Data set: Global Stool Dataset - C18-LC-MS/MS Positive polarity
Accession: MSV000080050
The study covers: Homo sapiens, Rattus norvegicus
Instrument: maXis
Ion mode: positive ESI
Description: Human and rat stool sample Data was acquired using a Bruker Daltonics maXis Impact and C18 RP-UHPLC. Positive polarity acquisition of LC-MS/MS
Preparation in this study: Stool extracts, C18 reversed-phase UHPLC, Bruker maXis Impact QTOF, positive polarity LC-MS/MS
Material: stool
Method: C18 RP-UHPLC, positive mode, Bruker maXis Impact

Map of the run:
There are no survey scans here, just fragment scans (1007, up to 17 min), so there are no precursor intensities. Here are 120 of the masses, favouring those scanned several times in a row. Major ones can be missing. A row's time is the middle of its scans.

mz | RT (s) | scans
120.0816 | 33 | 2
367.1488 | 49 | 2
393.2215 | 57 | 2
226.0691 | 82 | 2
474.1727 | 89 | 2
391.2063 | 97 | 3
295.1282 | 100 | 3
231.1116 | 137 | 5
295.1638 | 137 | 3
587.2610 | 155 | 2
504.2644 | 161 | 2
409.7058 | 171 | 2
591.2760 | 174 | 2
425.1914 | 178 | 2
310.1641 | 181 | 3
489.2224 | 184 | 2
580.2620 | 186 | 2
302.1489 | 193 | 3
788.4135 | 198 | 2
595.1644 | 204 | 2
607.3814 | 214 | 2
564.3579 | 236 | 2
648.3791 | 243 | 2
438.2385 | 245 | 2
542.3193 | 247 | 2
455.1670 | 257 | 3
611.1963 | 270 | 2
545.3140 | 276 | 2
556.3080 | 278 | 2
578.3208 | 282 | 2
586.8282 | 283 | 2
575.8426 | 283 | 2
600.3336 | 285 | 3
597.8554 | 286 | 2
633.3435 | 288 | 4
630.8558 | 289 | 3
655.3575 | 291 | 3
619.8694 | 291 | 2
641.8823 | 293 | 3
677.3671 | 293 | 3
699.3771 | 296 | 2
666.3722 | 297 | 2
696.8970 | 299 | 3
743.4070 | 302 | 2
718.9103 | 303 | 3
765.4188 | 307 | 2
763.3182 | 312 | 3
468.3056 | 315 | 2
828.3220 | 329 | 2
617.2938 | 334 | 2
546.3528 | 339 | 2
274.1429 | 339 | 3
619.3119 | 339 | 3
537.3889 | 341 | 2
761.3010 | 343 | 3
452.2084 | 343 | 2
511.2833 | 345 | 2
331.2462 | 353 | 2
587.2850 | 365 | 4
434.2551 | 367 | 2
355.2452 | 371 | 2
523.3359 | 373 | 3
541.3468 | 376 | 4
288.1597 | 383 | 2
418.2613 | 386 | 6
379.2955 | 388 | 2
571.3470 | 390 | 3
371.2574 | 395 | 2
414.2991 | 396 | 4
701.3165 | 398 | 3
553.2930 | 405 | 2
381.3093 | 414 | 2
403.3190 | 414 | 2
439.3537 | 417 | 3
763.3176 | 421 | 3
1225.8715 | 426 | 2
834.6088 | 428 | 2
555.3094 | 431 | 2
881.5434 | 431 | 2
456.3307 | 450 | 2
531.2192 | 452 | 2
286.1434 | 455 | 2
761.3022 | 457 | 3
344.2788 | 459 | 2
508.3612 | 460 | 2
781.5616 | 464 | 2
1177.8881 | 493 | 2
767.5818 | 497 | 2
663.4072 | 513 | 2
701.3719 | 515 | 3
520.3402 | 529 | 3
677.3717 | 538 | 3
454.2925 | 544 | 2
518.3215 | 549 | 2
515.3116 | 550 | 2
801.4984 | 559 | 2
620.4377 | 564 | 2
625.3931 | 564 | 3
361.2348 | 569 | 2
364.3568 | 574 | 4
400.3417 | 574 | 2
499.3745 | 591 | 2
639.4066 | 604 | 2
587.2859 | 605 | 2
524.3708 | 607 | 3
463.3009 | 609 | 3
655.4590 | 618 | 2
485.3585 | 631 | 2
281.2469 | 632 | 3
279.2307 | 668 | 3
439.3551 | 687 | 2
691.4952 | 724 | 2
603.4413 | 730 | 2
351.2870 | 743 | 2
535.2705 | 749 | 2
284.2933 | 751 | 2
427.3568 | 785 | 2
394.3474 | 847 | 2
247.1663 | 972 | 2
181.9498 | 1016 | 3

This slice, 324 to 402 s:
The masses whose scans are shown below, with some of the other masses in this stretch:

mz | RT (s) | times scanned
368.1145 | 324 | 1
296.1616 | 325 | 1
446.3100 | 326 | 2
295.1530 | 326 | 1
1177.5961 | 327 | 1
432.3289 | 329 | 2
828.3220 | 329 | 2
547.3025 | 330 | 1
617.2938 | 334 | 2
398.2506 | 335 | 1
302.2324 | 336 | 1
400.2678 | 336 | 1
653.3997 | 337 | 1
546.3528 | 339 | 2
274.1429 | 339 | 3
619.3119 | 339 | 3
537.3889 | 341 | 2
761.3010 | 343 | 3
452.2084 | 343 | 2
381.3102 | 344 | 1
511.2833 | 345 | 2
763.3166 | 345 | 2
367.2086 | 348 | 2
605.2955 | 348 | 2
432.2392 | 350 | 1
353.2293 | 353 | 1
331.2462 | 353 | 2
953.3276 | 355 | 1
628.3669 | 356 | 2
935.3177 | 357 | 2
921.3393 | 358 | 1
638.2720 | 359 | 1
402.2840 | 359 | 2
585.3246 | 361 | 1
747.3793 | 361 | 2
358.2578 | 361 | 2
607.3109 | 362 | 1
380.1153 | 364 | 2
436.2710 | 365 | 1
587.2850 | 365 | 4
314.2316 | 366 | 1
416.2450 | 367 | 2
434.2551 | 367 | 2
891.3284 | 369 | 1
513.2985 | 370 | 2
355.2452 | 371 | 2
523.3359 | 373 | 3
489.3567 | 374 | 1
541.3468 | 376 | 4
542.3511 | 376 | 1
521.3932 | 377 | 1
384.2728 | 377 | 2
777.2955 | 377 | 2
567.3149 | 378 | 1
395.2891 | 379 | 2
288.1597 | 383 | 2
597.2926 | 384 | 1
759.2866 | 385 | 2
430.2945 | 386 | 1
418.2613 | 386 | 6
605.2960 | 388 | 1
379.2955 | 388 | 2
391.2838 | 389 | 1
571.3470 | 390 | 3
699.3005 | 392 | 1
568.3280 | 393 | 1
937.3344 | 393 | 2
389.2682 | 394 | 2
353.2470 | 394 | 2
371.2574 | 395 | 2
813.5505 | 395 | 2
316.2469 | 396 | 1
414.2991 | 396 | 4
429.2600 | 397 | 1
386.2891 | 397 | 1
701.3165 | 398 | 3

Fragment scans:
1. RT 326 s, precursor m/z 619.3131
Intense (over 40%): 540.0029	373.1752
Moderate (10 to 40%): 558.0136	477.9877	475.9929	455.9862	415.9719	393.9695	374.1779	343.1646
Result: Likely formula C34H42N4O7 ([M+H]+, ion C34H43N4O7+). Much of the strong signal is not assigned to this ion.

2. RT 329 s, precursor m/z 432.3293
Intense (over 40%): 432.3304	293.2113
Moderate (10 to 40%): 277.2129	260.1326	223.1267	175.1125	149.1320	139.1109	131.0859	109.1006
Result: Low-mass fragments fit 149.1320 C11H17+, 131.0859 C10H11+, 109.1006 C8H13+.

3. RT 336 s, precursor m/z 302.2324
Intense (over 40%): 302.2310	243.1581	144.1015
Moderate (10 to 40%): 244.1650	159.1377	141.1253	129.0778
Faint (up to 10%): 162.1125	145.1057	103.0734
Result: Probably CAR 9:0, C16H31NO4, as [M+H]+. Confidence 0.76.
Fragment ions: m/z 302.2310 C16H32NO4+ (precursor); m/z 243.1581 C13H23O4+ (loss of C3H9N); m/z 162.1125 C7H16NO3+; m/z 159.1377 C9H19O2+; m/z 144.1015 C7H14NO2+

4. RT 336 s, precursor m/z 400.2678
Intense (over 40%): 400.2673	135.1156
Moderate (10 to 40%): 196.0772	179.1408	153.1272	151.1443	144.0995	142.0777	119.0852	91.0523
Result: Tentative composition C21H38NO6+. A better scan would help confirm this.

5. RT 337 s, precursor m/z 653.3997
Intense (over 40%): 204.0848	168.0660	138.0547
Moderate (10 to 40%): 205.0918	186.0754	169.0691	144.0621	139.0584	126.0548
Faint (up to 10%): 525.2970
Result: Tentative composition C34H57N2O10+. Confidence 0.77.
Fragment ions: m/z 204.0848 C8H14NO5+; m/z 186.0754 C8H12NO4+; m/z 138.0547 C7H8NO2+; m/z 126.0548 C6H8NO2+
Structure candidates for C34H56N2O10 [M+H]+, most likely first: CC(=O)NC1C(OC2CCC3(C)C(CCC4C3CC(O)C3(C)C(C(C)CCC(=O)NCC(=O)O)CCC43)C2)OC(CO)C(O)C1O 0.20; CC(=O)NC1C(OC2CCC3(C)C(C2)CC(O)C2C3CCC3(C)C(C(C)CCC(=O)NCC(=O)O)CCC23)OC(CO)C(O)C1O 0.20; CC(=O)NC1C(OC2CC3CC(O)CCC3(C)C3CCC4(C)C(C(C)CCC(=O)NCC(=O)O)CCC4C23)OC(CO)C(O)C1O 0.12; something else 0.48

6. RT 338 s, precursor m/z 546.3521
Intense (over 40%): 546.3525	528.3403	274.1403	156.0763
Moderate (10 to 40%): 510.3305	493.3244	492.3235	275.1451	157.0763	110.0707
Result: Likely His-CA, CC(CCC(=O)NC(Cc1cnc[nH]1)C(=O)O)C1CCC2C3C(O)CC4CC(O)CCC4(C)C3CC(O)C12C or a close isomer (C30H47N3O6, [M+H]+). Confidence 0.90. Likely class: Steroids and steroid derivatives.
Fragment ions: m/z 546.3525 C30H48N3O6+ (precursor); m/z 528.3403 C30H46N3O5+ (loss of H2O); m/z 510.3305 C30H44N3O4+ (loss of 2 H2O); m/z 493.3244 C27H45N2O6+ (loss of C3H3N); m/z 157.0763 C10H9N2+; m/z 156.0763 C6H10N3O2+; m/z 110.0707 C5H8N3+
Structure candidates for C30H47N3O6 [M+H]+, most likely first: His-CA, CC(CCC(=O)NC(Cc1cnc[nH]1)C(=O)O)C1CCC2C3C(O)CC4CC(O)CCC4(C)C3CC(O)C12C 0.48; something else 0.52

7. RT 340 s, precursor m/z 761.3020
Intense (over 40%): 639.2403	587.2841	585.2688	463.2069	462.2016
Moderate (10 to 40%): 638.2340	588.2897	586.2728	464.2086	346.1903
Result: Tentative composition C39H45N4O12+. A better scan would help confirm this. Confidence 0.63.
Fragment ions: m/z 585.2688 C33H37N4O6+; m/z 346.1903 C22H24N3O+
Structure candidates for C39H44N4O12 [M+H]+, most likely first: Bilirubin glucuronide, C=CC1=C(C)C(=Cc2[nH]c(Cc3[nH]c(C=C4NC(=O)C(C)=C4C=C)c(C)c3CCC(=O)O)c(CCC(=O)OC3OC(C(=O)O)C(O)C(O)C3O)c2C)NC1=O 0.13; mono(glucosyluronic acid)bilirubin, C=CC1=C(C)C(=Cc2[nH]c(Cc3[nH]c(C=C4NC(=O)C(C)=C4C=C)c(C)c3CCC(=O)OC3OC(C(=O)O)C(O)C(O)C3O)c(CCC(=O)O)c2C)NC1=O 0.07; C=CC1=C(C)C(=Cc2[nH]c(Cc3[nH]c(C=C4NC(=O)C(C)=C4C=C)c(C)c3CCC(=O)O)c(CCC(=O)OC3C(O)OC(C(=O)O)C(O)C3O)c2C)NC1=O 0.03; something else 0.77

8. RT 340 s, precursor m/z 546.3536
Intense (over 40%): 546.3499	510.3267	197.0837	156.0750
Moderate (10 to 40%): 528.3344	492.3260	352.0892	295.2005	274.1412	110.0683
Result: Tentative composition C30H48N3O6+. A better scan would help confirm this.

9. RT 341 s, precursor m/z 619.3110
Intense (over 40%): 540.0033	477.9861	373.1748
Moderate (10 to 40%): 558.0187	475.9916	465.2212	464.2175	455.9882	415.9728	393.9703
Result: Likely formula C34H42N4O7 ([M+H]+, ion C34H43N4O7+). Much of the strong signal is not assigned to this ion.

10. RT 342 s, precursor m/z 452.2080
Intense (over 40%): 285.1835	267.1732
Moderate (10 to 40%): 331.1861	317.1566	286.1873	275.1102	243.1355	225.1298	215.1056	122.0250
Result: Likely formula C23H33NO6S ([M+H]+, ion C23H34NO6S+). Confidence 0.89.
Fragment ions: m/z 317.1566 C19H25O2S+; m/z 285.1835 C19H25O2+; m/z 275.1102 C16H19O2S+; m/z 267.1732 C19H23O+; m/z 243.1355 C16H19O2+; m/z 225.1298 C13H21OS+; m/z 215.1056 C14H15O2+

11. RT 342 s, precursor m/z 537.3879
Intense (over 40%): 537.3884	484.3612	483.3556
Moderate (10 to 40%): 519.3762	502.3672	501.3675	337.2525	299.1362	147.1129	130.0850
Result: Likely Lys-CA, CC(CCC(=O)NC(CCCCN)C(=O)O)C1CCC2C3C(O)CC4CC(O)CCC4(C)C3CC(O)C12C or a close isomer (C30H52N2O6, [M+H]+). Confidence 0.83.
Fragment ions: m/z 537.3884 C30H53N2O6+ (precursor); m/z 519.3762 C30H51N2O5+ (loss of H2O); m/z 501.3675 C30H49N2O4+ (loss of 2 H2O); m/z 484.3612 C27H50NO6+ (loss of C3H3N); m/z 483.3556 C30H47N2O3+ (loss of 3 H2O); m/z 299.1362 C14H21NO6+•; m/z 147.1129 C6H15N2O2+; m/z 130.0850 C6H12NO2+
Structure candidates for C30H52N2O6 [M+H]+, most likely first: Lys-CA, CC(CCC(=O)NC(CCCCN)C(=O)O)C1CCC2C3C(O)CC4CC(O)CCC4(C)C3CC(O)C12C 0.25; something else 0.75

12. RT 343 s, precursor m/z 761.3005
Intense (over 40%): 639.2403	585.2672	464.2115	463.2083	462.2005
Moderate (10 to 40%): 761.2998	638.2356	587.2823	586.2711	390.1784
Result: Tentative composition C39H45N4O12+. A better scan would help confirm this. Confidence 0.73.
Fragment ions: m/z 761.2998 C39H45N4O12+ (precursor); m/z 462.2005 C26H28N3O5+; m/z 390.1784 C23H24N3O3+
Structure candidates for C39H44N4O12 [M+H]+, most likely first: Bilirubin glucuronide, C=CC1=C(C)C(=Cc2[nH]c(Cc3[nH]c(C=C4NC(=O)C(C)=C4C=C)c(C)c3CCC(=O)O)c(CCC(=O)OC3OC(C(=O)O)C(O)C(O)C3O)c2C)NC1=O 0.15; mono(glucosyluronic acid)bilirubin, C=CC1=C(C)C(=Cc2[nH]c(Cc3[nH]c(C=C4NC(=O)C(C)=C4C=C)c(C)c3CCC(=O)OC3OC(C(=O)O)C(O)C(O)C3O)c(CCC(=O)O)c2C)NC1=O 0.08; C=CC1=C(C)C(=Cc2[nH]c(Cc3[nH]c(C=C4NC(=O)C(C)=C4C=C)c(C)c3CCC(=O)O)c(CCC(=O)OC3C(O)OC(C(=O)O)C(O)C3O)c2C)NC1=O 0.03; C=CC1=C(C)C(=CC2=NC(Cc3[nH]c(C=C4NC(=O)C(C)=C4C=C)c(C)c3CCC(=O)OC3OC(C(=O)O)C(O)C(O)C3O)C(CCC(=O)O)=C2C)NC1=O 0.03; something else 0.71

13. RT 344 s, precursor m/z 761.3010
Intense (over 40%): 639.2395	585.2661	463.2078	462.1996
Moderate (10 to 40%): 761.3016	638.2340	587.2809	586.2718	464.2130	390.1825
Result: Tentative composition C39H45N4O12+. A better scan would help confirm this. Confidence 0.79.
Fragment ions: m/z 761.3016 C39H45N4O12+ (precursor); m/z 586.2718 C30H40N3O9+; m/z 462.1996 C26H28N3O5+; m/z 390.1825 C28H24NO+
Structure candidates for C39H44N4O12 [M+H]+, most likely first: Bilirubin glucuronide, C=CC1=C(C)C(=Cc2[nH]c(Cc3[nH]c(C=C4NC(=O)C(C)=C4C=C)c(C)c3CCC(=O)O)c(CCC(=O)OC3OC(C(=O)O)C(O)C(O)C3O)c2C)NC1=O 0.17; mono(glucosyluronic acid)bilirubin, C=CC1=C(C)C(=Cc2[nH]c(Cc3[nH]c(C=C4NC(=O)C(C)=C4C=C)c(C)c3CCC(=O)OC3OC(C(=O)O)C(O)C(O)C3O)c(CCC(=O)O)c2C)NC1=O 0.09; C=CC1=C(C)C(=Cc2[nH]c(Cc3[nH]c(C=C4NC(=O)C(C)=C4C=C)c(C)c3CCC(=O)O)c(CCC(=O)OC3C(O)OC(C(=O)O)C(O)C3O)c2C)NC1=O 0.04; C=CC1=C(C)C(=CC2=NC(Cc3[nH]c(C=C4NC(=O)C(C)=C4C=C)c(C)c3CCC(=O)OC3OC(C(=O)O)C(O)C(O)C3O)C(CCC(=O)O)=C2C)NC1=O 0.03; something else 0.67

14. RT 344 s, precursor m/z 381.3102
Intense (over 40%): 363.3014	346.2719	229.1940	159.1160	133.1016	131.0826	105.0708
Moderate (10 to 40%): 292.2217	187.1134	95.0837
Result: Tentative composition C22H41N2O3+. A better scan would help confirm this.

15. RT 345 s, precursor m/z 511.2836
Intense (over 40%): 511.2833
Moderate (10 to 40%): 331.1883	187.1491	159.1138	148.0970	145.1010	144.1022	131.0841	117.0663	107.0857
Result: Tentative composition C26H43N2O6S+. A better scan would help confirm this. Confidence 0.72.
Fragment ions: m/z 511.2833 C26H43N2O6S+ (precursor); m/z 331.1883 C20H27O4+; m/z 148.0970 C6H14NO3+; m/z 145.1010 C11H13+; m/z 144.1022 C7H14NO2+; m/z 131.0841 C10H11+; m/z 117.0663 C4H9N2O2+; m/z 107.0857 C8H11+
Structure candidates for C26H42N2O6S [M+H]+, most likely first: Leukotriene d4 methyl ester, CCCCCC=CCC=CC=CC=CC(SCC(N)C(=O)NCC(=O)O)C(O)CCCC(=O)OC 0.25; something else 0.75

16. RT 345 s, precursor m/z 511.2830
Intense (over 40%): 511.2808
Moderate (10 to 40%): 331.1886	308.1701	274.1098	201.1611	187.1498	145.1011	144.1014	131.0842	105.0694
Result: Likely formula C26H42N2O6S ([M+H]+, ion C26H43N2O6S+). A better scan would help confirm this. Confidence 0.71.
Fragment ions: m/z 511.2808 C26H43N2O6S+ (precursor); m/z 331.1886 C20H27O4+; m/z 308.1701 C16H24N2O4+•; m/z 274.1098 C12H20NO4S+; m/z 187.1498 C11H23S+; m/z 145.1011 C11H13+; m/z 144.1014 C7H14NO2+; m/z 131.0842 C10H11+; m/z 105.0694 C8H9+
Structure candidates for C26H42N2O6S [M+H]+, most likely first: Leukotriene d4 methyl ester, CCCCCC=CCC=CC=CC=CC(SCC(N)C(=O)NCC(=O)O)C(O)CCCC(=O)OC 0.25; something else 0.75

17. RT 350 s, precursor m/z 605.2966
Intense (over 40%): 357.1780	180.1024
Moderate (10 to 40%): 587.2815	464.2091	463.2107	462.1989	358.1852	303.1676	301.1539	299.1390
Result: Likely formula C33H40N4O7 ([M+H]+, ion C33H41N4O7+). Confidence 0.89. Likely class: Tetrapyrroles and derivatives. A better scan would help confirm this.
Fragment ions: m/z 587.2815 C33H39N4O6+ (loss of H2O); m/z 464.2091 C30H28N2O3+•; m/z 463.2107 C28H31O6+; m/z 462.1989 C26H28N3O5+; m/z 358.1852 C17H28NO7+; m/z 357.1780 C20H25N2O4+; m/z 303.1676 C17H23N2O3+; m/z 301.1539 C17H21N2O3+; m/z 299.1390 C17H19N2O3+

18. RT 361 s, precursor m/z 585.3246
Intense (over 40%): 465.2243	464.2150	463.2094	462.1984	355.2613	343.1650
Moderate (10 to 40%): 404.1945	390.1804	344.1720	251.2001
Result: Tentative composition C30H49O11+. A better scan would help confirm this. Much of the strong signal is not assigned to this ion.

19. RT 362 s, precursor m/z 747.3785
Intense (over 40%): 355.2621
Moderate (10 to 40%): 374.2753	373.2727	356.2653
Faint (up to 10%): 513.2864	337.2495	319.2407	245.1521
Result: Likely formula C36H58O16 ([M+H]+, ion C36H59O16+). Confidence 0.96. Likely class: Steroids and steroid derivatives.
Fragment ions: m/z 513.2864 C23H45O12+; m/z 373.2727 C24H37O3+; m/z 355.2621 C24H35O2+; m/z 337.2495 C24H33O+; m/z 319.2407 C24H31+; m/z 245.1521 C16H21O2+
Structure candidates for C36H58O16 [M+H]+, most likely first: CC(CCC(=O)O)C1CCC2C3C(O)CC4CC(OC5OC(C(=O)O)C(OC6OC(CO)C(O)C(O)C6O)C(O)C5O)CCC4(C)C3CC(O)C12C (in silico) 0.09; CC(CCC(=O)O)C1CCC2C3C(O)CC4CC(OC5OC(C(=O)O)C(O)C(OC6OC(CO)C(O)C(O)C6O)C5O)CCC4(C)C3CC(O)C12C (in silico) 0.07; something else 0.84

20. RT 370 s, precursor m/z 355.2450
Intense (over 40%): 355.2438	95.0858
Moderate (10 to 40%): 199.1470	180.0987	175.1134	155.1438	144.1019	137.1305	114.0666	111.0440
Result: Low-mass fragments fit 144.1019 C7H14NO2+, 111.0440 C6H7O2+, 95.0858 C7H11+.

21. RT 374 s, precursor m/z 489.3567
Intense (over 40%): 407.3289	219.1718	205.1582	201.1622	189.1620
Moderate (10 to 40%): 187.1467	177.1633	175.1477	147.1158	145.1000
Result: Formula C30H48O5, ion [M+H]+. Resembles euscaphic acid (CC1CCC2(C(=O)O)CCC3(C)C(=CCC4C5(C)CC(O)C(O)C(C)(C)C5CCC43C)C2C1(C)O) but not peak for peak; possibly an isomer. Ambiguous: arjunic acid (CC1(C)CCC2(C(=O)O)CCC3(C)C(=CCC4C5(C)CC(O)C(O)C(C)(C)C5CCC43C)C2C1O) fits too.
Fragment ions: m/z 407.3289 C29H43O+; m/z 205.1582 C14H21O+; m/z 201.1622 C15H21+; m/z 189.1620 C14H21+; m/z 187.1467 C14H19+; m/z 177.1633 C13H21+; m/z 175.1477 C13H19+; m/z 147.1158 C11H15+; m/z 145.1000 C11H13+

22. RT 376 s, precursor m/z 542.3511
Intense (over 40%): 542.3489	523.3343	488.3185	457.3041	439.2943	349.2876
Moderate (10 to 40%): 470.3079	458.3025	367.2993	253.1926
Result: Tentative composition C28H49N2O8+. What was isolated is the M+1 isotope of that ion. Confidence 0.71.

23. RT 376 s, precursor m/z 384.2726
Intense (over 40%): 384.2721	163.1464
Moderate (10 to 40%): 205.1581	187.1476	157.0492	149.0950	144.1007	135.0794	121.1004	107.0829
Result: Tentative composition C21H38NO5+. Confidence 0.55.
Fragment ions: m/z 384.2721 C21H38NO5+ (precursor); m/z 205.1581 C14H21O+; m/z 187.1476 C14H19+; m/z 163.1464 C12H19+; m/z 157.0492 C7H9O4+; m/z 149.0950 C10H13O+; m/z 144.1007 C7H14NO2+; m/z 135.0794 C9H11O+; m/z 121.1004 C9H13+

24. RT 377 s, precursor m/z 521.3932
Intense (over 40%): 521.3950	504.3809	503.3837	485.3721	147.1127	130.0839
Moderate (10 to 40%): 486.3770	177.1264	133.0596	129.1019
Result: Likely Lys-CDCA, CC(CCC(=O)NC(CCCCN)C(=O)O)C1CCC2C3C(O)CC4CC(O)CCC4(C)C3CCC12C or a close isomer (C30H52N2O5, [M+H]+). Confidence 0.83. Likely class: Steroids and steroid derivatives.
Fragment ions: m/z 521.3950 C30H53N2O5+ (precursor); m/z 503.3837 C30H51N2O4+ (loss of H2O); m/z 485.3721 C30H49N2O3+ (loss of 2 H2O); m/z 177.1264 C12H17O+; m/z 147.1127 C6H15N2O2+; m/z 133.0596 C4H9N2O3+; m/z 129.1019 C6H13N2O+
Structure candidates for C30H52N2O5 [M+H]+, most likely first: Lys-CDCA, CC(CCC(=O)NC(CCCCN)C(=O)O)C1CCC2C3C(O)CC4CC(O)CCC4(C)C3CCC12C 0.25; Lys-HDCA, CC(CCC(=O)NC(CCCCN)C(=O)O)C1CCC2C3CC(O)C4CC(O)CCC4(C)C3CCC12C (in silico) 0.03; something else 0.72

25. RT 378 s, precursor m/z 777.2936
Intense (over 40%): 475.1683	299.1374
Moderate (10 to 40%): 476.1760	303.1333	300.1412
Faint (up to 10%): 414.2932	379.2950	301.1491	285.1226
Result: Likely formula C39H44N4O13 ([M+H]+, ion C39H45N4O13+). Confidence 0.70.
Fragment ions: m/z 476.1760 C20H30NO12+; m/z 475.1683 C23H27N2O9+; m/z 303.1333 C16H19N2O4+; m/z 299.1374 C17H19N2O3+; m/z 285.1226 C16H17N2O3+

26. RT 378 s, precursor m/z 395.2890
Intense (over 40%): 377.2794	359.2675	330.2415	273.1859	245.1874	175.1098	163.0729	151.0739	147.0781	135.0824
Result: Tentative composition C22H39N2O4+. This spectrum alone may not be enough to confirm it.

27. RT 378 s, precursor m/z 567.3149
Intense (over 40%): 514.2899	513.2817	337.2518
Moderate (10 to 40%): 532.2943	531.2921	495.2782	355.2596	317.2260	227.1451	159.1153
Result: Ion formula C30H47O10+; adduct and structure open. Confidence 0.92. Likely class: Steroids and steroid derivatives.
Fragment ions: m/z 531.2921 C30H43O8+ (loss of 2 H2O); m/z 514.2899 C30H42O7+•; m/z 513.2817 C30H41O7+ (loss of 3 H2O); m/z 355.2596 C24H35O2+; m/z 337.2518 C24H33O+; m/z 159.1153 C12H15+

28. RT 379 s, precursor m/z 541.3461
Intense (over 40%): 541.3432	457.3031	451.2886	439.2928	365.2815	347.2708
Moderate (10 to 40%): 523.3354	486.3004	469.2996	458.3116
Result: Tentative composition C28H49N2O8+. A better scan would help confirm this. Confidence 0.73.
Fragment ions: m/z 541.3432 C28H49N2O8+ (precursor); m/z 523.3354 C28H47N2O7+ (loss of H2O); m/z 469.2996 C25H43NO7+•; m/z 457.3031 C27H41N2O4+; m/z 451.2886 C25H41NO6+•; m/z 439.2928 C27H39N2O3+; m/z 365.2815 C26H37O+; m/z 347.2708 C26H35+

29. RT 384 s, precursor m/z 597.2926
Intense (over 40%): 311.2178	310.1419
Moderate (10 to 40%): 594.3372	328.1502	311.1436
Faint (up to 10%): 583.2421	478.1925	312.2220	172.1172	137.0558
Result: [2M+Na]+ of C17H21NO3; best candidate, uncertain: Feruperin, COc1cc(C=CC=CC(=O)N2CCCCC2)ccc1O. Confidence 0.62. Likely class: Phenols. This ion alone may not settle the call.
Fragment ions: m/z 328.1502 C17H23NNaO4+

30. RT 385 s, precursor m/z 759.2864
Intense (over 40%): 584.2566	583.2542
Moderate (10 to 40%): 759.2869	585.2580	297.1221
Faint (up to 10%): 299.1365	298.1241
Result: Likely formula C39H42N4O12 ([M+H]+, ion C39H43N4O12+). Confidence 0.96. Likely class: Tetrapyrroles and derivatives.
Fragment ions: m/z 759.2869 C39H43N4O12+ (precursor); m/z 583.2542 C33H35N4O6+; m/z 299.1365 C17H19N2O3+; m/z 297.1221 C17H17N2O3+

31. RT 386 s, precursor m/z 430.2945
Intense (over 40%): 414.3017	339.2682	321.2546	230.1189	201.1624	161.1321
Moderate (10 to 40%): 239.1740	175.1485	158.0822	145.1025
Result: Ion formula C26H40NO4+; adduct and structure open. A better scan would help confirm this.

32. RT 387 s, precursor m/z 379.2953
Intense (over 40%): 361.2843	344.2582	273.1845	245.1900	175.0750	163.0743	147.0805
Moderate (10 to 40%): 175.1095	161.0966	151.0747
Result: Tentative composition C22H39N2O3+. Confidence 0.54.
Fragment ions: m/z 361.2843 C22H37N2O2+ (loss of H2O); m/z 344.2582 C22H34NO2+ (loss of H2O + NH3); m/z 245.1900 C17H25O+; m/z 175.0750 C11H11O2+; m/z 163.0743 C10H11O2+; m/z 151.0747 C9H11O2+; m/z 147.0805 C10H11O+

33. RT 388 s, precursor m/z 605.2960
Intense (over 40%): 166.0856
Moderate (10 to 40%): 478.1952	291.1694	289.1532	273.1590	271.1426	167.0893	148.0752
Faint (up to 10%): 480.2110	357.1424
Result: Likely formula C33H40N4O7 ([M+H]+, ion C33H41N4O7+). Confidence 0.84. Likely class: Tetrapyrroles and derivatives.
Fragment ions: m/z 480.2110 C26H30N3O6+; m/z 478.1952 C26H28N3O6+; m/z 357.1424 C19H21N2O5+; m/z 291.1694 C16H23N2O3+; m/z 289.1532 C16H21N2O3+; m/z 273.1590 C16H21N2O2+; m/z 271.1426 C16H19N2O2+; m/z 166.0856 C9H12NO2+; m/z 148.0752 C9H10NO+

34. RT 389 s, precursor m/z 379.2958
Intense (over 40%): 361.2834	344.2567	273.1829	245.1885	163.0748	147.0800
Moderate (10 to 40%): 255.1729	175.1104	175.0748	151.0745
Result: Likely formula C22H38N2O3 ([M+H]+, ion C22H39N2O3+). Confidence 0.77.
Fragment ions: m/z 361.2834 C22H37N2O2+ (loss of H2O); m/z 344.2567 C22H34NO2+ (loss of H2O + NH3); m/z 245.1885 C17H25O+; m/z 175.1104 C12H15O+; m/z 175.0748 C11H11O2+; m/z 163.0748 C10H11O2+; m/z 151.0745 C9H11O2+; m/z 147.0800 C10H11O+

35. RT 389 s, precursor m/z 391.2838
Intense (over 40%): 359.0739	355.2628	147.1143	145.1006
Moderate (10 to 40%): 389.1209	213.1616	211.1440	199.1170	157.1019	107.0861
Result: Ion formula C24H39O4+; adduct and structure open. Much of the strong signal is not assigned to this ion.

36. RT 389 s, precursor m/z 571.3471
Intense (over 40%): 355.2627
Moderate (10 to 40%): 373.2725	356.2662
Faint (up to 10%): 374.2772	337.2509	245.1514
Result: Ion formula C30H51O10+; adduct and structure open. Much of the strong signal is not assigned to this ion.

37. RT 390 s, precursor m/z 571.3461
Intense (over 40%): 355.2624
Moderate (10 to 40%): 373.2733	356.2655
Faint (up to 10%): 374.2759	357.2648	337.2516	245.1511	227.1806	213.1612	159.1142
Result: Ion formula C30H51O10+; adduct and structure open. Much of the strong signal is not assigned to this ion.

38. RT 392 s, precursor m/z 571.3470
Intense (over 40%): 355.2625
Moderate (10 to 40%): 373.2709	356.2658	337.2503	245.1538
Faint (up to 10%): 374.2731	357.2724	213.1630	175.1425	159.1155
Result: Ion formula C30H51O10+; adduct and structure open. Much of the strong signal is not assigned to this ion.

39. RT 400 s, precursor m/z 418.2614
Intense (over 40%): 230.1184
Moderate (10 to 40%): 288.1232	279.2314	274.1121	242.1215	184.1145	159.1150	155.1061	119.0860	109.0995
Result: Low-mass fragments fit 119.0860 C9H11+.

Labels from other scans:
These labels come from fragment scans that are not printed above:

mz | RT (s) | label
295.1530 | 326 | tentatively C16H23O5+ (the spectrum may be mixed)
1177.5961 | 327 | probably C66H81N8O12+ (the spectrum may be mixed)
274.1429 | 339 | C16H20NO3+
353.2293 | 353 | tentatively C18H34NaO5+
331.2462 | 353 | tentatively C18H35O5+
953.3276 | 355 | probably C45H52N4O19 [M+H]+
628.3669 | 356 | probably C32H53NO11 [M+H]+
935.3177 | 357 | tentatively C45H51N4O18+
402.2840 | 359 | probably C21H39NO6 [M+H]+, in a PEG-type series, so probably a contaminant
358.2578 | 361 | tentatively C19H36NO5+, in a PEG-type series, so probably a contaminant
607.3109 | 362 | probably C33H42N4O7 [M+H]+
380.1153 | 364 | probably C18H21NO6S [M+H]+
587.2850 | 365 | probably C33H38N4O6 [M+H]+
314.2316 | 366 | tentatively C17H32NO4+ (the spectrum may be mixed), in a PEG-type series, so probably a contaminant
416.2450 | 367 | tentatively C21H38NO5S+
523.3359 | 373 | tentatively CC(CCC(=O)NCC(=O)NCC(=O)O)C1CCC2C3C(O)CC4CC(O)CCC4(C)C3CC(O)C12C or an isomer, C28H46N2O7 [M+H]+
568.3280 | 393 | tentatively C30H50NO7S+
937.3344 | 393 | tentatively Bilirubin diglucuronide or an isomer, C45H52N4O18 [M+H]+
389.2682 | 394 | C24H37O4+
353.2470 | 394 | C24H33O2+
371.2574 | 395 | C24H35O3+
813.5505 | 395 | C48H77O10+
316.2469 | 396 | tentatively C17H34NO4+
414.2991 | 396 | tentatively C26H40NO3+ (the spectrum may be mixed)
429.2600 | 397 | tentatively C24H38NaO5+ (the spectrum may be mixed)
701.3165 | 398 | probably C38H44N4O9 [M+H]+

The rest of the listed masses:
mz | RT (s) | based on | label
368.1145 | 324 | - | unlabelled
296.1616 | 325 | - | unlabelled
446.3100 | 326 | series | likely a PEG-type polymer or detergent, in a series with steps of C2H4O
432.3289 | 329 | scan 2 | unlabelled
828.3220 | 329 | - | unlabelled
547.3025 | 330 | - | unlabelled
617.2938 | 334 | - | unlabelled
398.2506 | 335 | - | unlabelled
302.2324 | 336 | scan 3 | likely CAR 9:0, C16H31NO4 [M+H]+
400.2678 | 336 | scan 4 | tentatively C21H38NO6+
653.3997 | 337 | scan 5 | tentatively C34H57N2O10+
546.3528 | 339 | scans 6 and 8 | likely His-CA or an isomer, C30H47N3O6 [M+H]+
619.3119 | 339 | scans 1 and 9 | probably C34H42N4O7 [M+H]+ (the spectrum may be mixed)
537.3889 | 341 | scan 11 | likely Lys-CA or an isomer, C30H52N2O6 [M+H]+
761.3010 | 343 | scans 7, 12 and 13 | tentatively C39H45N4O12+
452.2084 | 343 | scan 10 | probably C23H33NO6S [M+H]+
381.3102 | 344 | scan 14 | tentatively C22H41N2O3+
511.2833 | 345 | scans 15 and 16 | probably C26H42N2O6S [M+H]+
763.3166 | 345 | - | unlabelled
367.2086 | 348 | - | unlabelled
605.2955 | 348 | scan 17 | probably C33H40N4O7 [M+H]+
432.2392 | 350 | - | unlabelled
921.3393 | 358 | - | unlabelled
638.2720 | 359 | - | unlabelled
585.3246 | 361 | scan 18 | tentatively C30H49O11+ (the spectrum may be mixed)
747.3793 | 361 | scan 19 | probably C36H58O16 [M+H]+
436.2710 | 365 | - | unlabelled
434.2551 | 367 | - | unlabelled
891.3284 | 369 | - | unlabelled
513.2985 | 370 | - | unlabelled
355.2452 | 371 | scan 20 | unlabelled
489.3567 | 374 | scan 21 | tentatively euscaphic acid or an isomer, C30H48O5 [M+H]+
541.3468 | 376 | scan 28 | tentatively C28H49N2O8+
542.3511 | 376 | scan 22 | perhaps an isotope peak of C28H49N2O8+
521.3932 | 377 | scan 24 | likely Lys-CDCA or an isomer, C30H52N2O5 [M+H]+
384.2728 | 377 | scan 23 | tentatively C21H38NO5+
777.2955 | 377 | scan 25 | probably C39H44N4O13 [M+H]+
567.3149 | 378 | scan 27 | C30H47O10+
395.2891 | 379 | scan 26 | tentatively C22H39N2O4+
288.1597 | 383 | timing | probably [M+H]+ of the molecule that gives 597.2926 (tentatively Feruperin)
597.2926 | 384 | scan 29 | tentatively Feruperin, C17H21NO3 [2M+Na]+
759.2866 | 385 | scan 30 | probably C39H42N4O12 [M+H]+
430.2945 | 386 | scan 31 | probably C26H40NO4+
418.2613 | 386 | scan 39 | unlabelled
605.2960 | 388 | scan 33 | probably C33H40N4O7 [M+H]+
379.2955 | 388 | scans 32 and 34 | probably C22H38N2O3 [M+H]+
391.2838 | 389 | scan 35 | probably C24H39O4+ (the spectrum may be mixed)
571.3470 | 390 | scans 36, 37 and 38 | probably C30H51O10+ (the spectrum may be mixed)
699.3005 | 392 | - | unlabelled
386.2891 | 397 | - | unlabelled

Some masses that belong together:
- At 384 s, 2 masses probably come from one molecule, tentatively Feruperin (C17H21NO3): 597.2926 [2M+Na]+ and 288.1597 [M+H]+.